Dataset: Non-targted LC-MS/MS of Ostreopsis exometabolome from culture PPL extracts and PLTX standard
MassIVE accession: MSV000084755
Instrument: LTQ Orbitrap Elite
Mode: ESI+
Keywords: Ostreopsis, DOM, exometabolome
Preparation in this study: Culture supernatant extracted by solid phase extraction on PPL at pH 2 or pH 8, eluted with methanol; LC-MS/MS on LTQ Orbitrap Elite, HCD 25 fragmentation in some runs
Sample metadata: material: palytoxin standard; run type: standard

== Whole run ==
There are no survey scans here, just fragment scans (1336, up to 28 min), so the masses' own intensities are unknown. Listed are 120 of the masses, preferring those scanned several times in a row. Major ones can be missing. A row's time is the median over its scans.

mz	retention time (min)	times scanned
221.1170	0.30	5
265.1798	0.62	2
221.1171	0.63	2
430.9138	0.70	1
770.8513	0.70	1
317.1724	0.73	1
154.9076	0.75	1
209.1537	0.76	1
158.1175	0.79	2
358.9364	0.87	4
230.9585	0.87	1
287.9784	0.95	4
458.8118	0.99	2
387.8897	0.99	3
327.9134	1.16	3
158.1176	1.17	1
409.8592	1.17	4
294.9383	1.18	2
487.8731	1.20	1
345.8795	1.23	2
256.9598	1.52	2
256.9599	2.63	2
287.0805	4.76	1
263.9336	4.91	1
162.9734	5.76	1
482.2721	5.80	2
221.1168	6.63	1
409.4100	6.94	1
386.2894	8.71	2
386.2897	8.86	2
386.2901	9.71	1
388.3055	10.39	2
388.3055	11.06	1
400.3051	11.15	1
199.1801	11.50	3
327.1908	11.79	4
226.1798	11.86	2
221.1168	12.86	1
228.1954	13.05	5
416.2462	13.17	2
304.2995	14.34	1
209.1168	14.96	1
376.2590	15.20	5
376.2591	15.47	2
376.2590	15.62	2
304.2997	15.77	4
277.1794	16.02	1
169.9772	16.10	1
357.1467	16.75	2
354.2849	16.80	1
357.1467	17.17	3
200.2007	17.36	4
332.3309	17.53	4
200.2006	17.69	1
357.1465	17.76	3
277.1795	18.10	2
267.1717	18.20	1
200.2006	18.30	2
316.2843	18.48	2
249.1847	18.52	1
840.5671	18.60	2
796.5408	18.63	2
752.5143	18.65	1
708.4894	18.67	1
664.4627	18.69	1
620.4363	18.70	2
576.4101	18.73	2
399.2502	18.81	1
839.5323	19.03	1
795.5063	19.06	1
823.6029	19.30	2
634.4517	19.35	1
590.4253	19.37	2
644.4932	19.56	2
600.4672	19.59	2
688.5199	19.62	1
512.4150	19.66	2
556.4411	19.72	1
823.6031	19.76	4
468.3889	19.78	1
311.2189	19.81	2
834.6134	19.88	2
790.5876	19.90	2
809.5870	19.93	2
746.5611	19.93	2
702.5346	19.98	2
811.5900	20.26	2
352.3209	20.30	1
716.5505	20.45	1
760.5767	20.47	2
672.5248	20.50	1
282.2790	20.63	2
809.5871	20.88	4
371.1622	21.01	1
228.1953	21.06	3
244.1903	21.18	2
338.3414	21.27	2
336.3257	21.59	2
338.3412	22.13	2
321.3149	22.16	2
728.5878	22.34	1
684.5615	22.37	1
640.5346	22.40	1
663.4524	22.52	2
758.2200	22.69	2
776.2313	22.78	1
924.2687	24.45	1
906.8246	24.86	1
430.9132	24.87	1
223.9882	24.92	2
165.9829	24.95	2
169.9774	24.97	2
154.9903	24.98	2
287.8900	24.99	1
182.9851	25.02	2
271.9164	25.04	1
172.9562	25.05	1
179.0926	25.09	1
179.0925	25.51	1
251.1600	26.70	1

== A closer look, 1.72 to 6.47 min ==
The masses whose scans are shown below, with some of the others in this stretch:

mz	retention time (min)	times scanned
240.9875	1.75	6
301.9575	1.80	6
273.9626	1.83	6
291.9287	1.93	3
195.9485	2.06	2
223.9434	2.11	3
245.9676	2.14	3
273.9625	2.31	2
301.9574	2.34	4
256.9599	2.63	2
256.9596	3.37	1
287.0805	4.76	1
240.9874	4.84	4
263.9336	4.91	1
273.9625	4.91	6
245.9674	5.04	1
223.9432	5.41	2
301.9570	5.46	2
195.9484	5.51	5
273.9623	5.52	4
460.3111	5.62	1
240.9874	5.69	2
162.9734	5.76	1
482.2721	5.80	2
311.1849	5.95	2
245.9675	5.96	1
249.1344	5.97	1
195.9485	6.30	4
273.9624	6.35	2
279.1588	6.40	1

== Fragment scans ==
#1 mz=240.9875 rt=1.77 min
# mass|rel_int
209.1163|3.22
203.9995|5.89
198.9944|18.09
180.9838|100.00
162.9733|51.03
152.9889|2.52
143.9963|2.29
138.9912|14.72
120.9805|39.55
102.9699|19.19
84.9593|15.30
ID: Tentative composition C7H7FN2NaOS2+.
Annotated peaks: 180.9838 C5H3FN2NaOS+ (C2H4S lost)

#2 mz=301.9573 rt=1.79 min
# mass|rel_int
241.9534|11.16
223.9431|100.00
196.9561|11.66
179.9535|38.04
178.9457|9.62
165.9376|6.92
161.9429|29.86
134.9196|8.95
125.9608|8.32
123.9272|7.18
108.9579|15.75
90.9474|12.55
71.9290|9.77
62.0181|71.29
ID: Likely inorganic or metal-containing ion.

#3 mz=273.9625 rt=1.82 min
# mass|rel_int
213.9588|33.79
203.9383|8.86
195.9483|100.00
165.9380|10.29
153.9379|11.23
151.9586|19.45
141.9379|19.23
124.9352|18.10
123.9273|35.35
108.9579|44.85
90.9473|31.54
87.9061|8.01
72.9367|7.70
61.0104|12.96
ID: Likely inorganic or metal-containing ion.

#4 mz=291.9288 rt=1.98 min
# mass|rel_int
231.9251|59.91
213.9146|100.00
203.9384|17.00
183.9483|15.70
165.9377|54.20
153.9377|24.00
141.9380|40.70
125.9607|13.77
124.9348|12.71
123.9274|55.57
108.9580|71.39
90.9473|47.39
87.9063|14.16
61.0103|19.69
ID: Likely inorganic or metal-containing ion.

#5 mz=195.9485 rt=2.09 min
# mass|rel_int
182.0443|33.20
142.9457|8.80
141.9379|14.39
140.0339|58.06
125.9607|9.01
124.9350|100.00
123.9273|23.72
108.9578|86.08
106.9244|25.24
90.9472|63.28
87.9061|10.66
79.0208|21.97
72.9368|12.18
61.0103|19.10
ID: Likely inorganic or metal-containing ion.

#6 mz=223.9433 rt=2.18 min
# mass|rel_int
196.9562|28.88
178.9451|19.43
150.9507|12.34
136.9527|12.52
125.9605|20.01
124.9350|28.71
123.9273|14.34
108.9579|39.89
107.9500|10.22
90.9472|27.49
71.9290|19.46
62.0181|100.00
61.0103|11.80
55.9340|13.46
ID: Likely inorganic or metal-containing ion.

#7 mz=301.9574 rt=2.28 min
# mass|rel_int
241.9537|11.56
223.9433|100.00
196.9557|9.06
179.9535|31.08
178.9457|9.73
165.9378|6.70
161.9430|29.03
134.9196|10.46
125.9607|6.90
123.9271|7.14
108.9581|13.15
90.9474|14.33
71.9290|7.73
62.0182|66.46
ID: Likely inorganic or metal-containing ion.

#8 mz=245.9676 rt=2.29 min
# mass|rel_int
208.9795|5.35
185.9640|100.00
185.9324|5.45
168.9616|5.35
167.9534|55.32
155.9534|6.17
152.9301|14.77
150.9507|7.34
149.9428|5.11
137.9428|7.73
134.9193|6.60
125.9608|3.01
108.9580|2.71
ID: Likely inorganic or metal-containing ion.

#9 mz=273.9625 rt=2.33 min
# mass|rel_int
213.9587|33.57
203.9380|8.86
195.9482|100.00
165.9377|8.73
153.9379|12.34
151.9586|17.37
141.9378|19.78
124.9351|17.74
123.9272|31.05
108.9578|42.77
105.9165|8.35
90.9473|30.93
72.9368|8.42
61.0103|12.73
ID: Likely inorganic or metal-containing ion.

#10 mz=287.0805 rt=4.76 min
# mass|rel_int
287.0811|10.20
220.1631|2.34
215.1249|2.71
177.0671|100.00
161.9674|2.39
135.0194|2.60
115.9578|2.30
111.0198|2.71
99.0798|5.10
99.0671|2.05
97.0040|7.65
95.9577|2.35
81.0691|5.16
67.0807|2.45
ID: Likely CCC1(COP(C)(=O)OC)COP(C)(=O)OC1 (C9H20O6P2, [M+H]+).
Annotated peaks: 81.0691 C6H9+; 97.0040 CH6O3P+; 99.0798 C6H11O+; 177.0671 C7H14O3P+; 287.0811 precursor
Structure candidates for C9H20O6P2 [M+H]+, most likely first: CCC1(COP(C)(=O)OC)COP(C)(=O)OC1 (0.77); not listed (0.23)

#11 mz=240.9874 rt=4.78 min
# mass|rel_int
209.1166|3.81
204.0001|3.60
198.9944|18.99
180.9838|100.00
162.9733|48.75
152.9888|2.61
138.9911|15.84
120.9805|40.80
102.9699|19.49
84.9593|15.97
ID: Tentative composition C7H7FN2NaOS2+.
Annotated peaks: 180.9838 C5H3FN2NaOS+ (C2H4S lost)

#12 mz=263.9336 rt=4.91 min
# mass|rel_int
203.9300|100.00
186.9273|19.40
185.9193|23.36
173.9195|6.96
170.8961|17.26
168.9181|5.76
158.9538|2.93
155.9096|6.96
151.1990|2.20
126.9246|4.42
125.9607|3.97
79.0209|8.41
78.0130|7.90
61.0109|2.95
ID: Likely inorganic or metal-containing ion.

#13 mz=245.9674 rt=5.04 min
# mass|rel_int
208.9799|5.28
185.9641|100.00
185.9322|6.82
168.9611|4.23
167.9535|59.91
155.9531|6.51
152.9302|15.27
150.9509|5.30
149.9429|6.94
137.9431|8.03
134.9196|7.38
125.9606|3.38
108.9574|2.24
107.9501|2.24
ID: Likely inorganic or metal-containing ion.

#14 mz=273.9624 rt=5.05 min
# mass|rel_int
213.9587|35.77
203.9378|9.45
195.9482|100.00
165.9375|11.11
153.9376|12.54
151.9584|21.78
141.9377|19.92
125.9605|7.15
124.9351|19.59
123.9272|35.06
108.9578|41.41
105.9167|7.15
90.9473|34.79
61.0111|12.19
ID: Likely inorganic or metal-containing ion.

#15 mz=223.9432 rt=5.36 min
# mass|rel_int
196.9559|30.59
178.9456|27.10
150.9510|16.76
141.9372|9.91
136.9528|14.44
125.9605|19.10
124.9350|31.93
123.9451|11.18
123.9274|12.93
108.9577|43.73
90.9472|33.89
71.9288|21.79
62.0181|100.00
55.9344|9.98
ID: Likely inorganic or metal-containing ion.

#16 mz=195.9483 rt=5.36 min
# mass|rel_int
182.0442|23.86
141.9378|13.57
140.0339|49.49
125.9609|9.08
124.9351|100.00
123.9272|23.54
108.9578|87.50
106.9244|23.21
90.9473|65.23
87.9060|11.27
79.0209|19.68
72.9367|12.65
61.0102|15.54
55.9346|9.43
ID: Likely inorganic or metal-containing ion.

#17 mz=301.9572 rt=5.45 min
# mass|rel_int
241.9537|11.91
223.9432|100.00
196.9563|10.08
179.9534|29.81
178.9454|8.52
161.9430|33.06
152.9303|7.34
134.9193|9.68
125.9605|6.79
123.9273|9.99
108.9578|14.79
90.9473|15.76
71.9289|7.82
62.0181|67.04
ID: Likely inorganic or metal-containing ion.

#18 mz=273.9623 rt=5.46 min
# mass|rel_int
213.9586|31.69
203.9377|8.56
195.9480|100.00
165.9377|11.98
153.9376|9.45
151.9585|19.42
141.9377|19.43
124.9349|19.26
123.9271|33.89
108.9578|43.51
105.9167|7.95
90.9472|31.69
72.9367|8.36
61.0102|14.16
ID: Likely inorganic or metal-containing ion.

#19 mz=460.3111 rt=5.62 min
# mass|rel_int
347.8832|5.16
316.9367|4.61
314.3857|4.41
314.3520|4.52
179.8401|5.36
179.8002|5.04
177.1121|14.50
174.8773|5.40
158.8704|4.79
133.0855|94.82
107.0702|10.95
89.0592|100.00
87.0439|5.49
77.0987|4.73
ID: C20H46NO10+; most likely C20H42O10 as [M+NH4]+. No structure assigned.
Annotated peaks: 87.0439 C4H7O2+; 89.0592 C4H9O2+; 107.0702 C4H11O3+; 133.0855 C6H13O3+; 177.1121 C8H17O4+
Structure candidates for C20H42O10 [M+NH4]+, most likely first: OCCOCCOCCOCCOCCCCOCCOCCOCCOCCO (0.48); PEG-10EO, CCOCCOCCOCCOCCOCCOCCOCCOCCOCCO (0.08); not listed (0.44)

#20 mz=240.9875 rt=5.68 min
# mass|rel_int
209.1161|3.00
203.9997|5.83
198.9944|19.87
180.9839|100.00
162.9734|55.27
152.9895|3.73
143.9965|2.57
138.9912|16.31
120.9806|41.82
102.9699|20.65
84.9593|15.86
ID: Tentative composition C7H7FN2NaOS2+.
Annotated peaks: 180.9839 C5H3FN2NaOS+ (C2H4S lost)

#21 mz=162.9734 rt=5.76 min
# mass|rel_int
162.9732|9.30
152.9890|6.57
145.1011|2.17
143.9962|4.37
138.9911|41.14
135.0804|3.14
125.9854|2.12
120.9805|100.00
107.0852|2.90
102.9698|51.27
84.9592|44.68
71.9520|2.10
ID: Reads as calcium adduct ion (CaC3H7O3S+).

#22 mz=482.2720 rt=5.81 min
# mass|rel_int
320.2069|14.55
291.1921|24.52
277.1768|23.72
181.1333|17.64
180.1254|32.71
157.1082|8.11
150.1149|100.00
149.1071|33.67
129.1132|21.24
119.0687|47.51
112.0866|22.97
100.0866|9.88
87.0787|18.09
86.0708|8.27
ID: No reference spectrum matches. Formula: undetermined.

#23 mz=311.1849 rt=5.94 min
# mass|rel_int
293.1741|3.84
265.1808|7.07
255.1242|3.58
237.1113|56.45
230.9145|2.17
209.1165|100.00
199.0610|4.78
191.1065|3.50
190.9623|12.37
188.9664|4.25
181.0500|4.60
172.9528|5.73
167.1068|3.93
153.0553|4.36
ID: C17H27O5+; most likely C17H26O5 as [M+H]+. No structure assigned. A better scan would help confirm this.
Annotated peaks: 181.0500 C9H9O4+; 209.1165 C12H17O3+; 237.1113 C13H17O4+ (C4H10O lost)

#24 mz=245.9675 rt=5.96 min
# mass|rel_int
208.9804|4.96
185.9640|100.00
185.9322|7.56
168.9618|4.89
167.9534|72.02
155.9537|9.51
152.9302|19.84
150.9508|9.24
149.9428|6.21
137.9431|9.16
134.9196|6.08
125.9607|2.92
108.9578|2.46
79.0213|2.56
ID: Likely inorganic or metal-containing ion.

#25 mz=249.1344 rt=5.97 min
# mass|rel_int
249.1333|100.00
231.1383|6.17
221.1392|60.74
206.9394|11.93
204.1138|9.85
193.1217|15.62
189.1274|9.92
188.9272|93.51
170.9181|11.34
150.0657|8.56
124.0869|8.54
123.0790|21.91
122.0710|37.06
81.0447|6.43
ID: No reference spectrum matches. Formula: undetermined. Precursor loses CO to 221.1392, CH3NO to 204.1138.

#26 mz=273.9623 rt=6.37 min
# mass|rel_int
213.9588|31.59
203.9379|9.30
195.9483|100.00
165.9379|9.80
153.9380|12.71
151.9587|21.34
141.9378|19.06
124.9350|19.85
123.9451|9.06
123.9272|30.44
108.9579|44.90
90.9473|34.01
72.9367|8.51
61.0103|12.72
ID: Likely inorganic or metal-containing ion.

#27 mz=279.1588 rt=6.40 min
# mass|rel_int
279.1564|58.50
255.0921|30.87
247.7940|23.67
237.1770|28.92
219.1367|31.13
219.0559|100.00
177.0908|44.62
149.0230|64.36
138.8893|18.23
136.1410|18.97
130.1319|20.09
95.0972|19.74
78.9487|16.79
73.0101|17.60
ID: C16H23O4+; most likely C16H22O4 as [M+H]+. No structure assigned.

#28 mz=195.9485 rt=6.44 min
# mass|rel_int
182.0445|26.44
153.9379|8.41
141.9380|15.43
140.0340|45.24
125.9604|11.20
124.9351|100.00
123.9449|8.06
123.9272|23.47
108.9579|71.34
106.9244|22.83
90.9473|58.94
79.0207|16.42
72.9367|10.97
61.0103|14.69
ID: Likely inorganic or metal-containing ion.

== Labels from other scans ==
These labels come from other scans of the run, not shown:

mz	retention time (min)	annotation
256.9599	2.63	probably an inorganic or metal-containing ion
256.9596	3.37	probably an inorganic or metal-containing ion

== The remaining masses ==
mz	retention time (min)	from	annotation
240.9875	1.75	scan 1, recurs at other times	tentatively C7H7FN2NaOS2+ (perhaps background, or a peak's tail)
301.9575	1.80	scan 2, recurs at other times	probably an inorganic or metal-containing ion (perhaps background, or a peak's tail)
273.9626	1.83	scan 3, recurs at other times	probably an inorganic or metal-containing ion (perhaps background, or a peak's tail)
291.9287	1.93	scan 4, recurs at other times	probably an inorganic or metal-containing ion (perhaps background, or a peak's tail)
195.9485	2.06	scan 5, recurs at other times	probably an inorganic or metal-containing ion (perhaps background, or a peak's tail)
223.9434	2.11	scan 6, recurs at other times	probably an inorganic or metal-containing ion (perhaps background, or a peak's tail)
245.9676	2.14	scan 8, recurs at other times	probably an inorganic or metal-containing ion (perhaps background, or a peak's tail)
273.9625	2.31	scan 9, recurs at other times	probably an inorganic or metal-containing ion (perhaps background, or a peak's tail)
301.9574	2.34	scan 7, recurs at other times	probably an inorganic or metal-containing ion (perhaps background, or a peak's tail)
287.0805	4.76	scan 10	likely CCC1(COP(C)(=O)OC)COP(C)(=O)OC1, C9H20O6P2 [M+H]+, usually a lab contaminant
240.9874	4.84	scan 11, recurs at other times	tentatively C7H7FN2NaOS2+ (perhaps background, or a peak's tail)
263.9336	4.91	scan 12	probably an inorganic or metal-containing ion
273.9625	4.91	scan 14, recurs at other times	probably an inorganic or metal-containing ion (perhaps background, or a peak's tail)
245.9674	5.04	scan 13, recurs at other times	probably an inorganic or metal-containing ion (perhaps background, or a peak's tail)
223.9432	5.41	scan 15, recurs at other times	probably an inorganic or metal-containing ion (perhaps background, or a peak's tail)
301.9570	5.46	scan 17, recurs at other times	probably an inorganic or metal-containing ion (perhaps background, or a peak's tail)
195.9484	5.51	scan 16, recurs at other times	probably an inorganic or metal-containing ion (perhaps background, or a peak's tail)
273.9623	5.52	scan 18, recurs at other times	probably an inorganic or metal-containing ion (perhaps background, or a peak's tail)
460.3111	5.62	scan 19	probably C20H42O10 [M+NH4]+
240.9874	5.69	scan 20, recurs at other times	tentatively C7H7FN2NaOS2+ (perhaps background, or a peak's tail)
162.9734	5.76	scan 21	probably a calcium adduct ion
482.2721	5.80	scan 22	not assigned
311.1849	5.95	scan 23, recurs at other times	probably C17H26O5 [M+H]+ (perhaps background, or a peak's tail)
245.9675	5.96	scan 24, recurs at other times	probably an inorganic or metal-containing ion (perhaps background, or a peak's tail)
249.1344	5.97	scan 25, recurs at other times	not assigned (perhaps background, or a peak's tail)
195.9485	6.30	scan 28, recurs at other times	probably an inorganic or metal-containing ion (perhaps background, or a peak's tail)
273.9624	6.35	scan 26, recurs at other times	probably an inorganic or metal-containing ion (perhaps background, or a peak's tail)
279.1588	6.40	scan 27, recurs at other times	probably C16H22O4 [M+H]+ (perhaps background, or a peak's tail)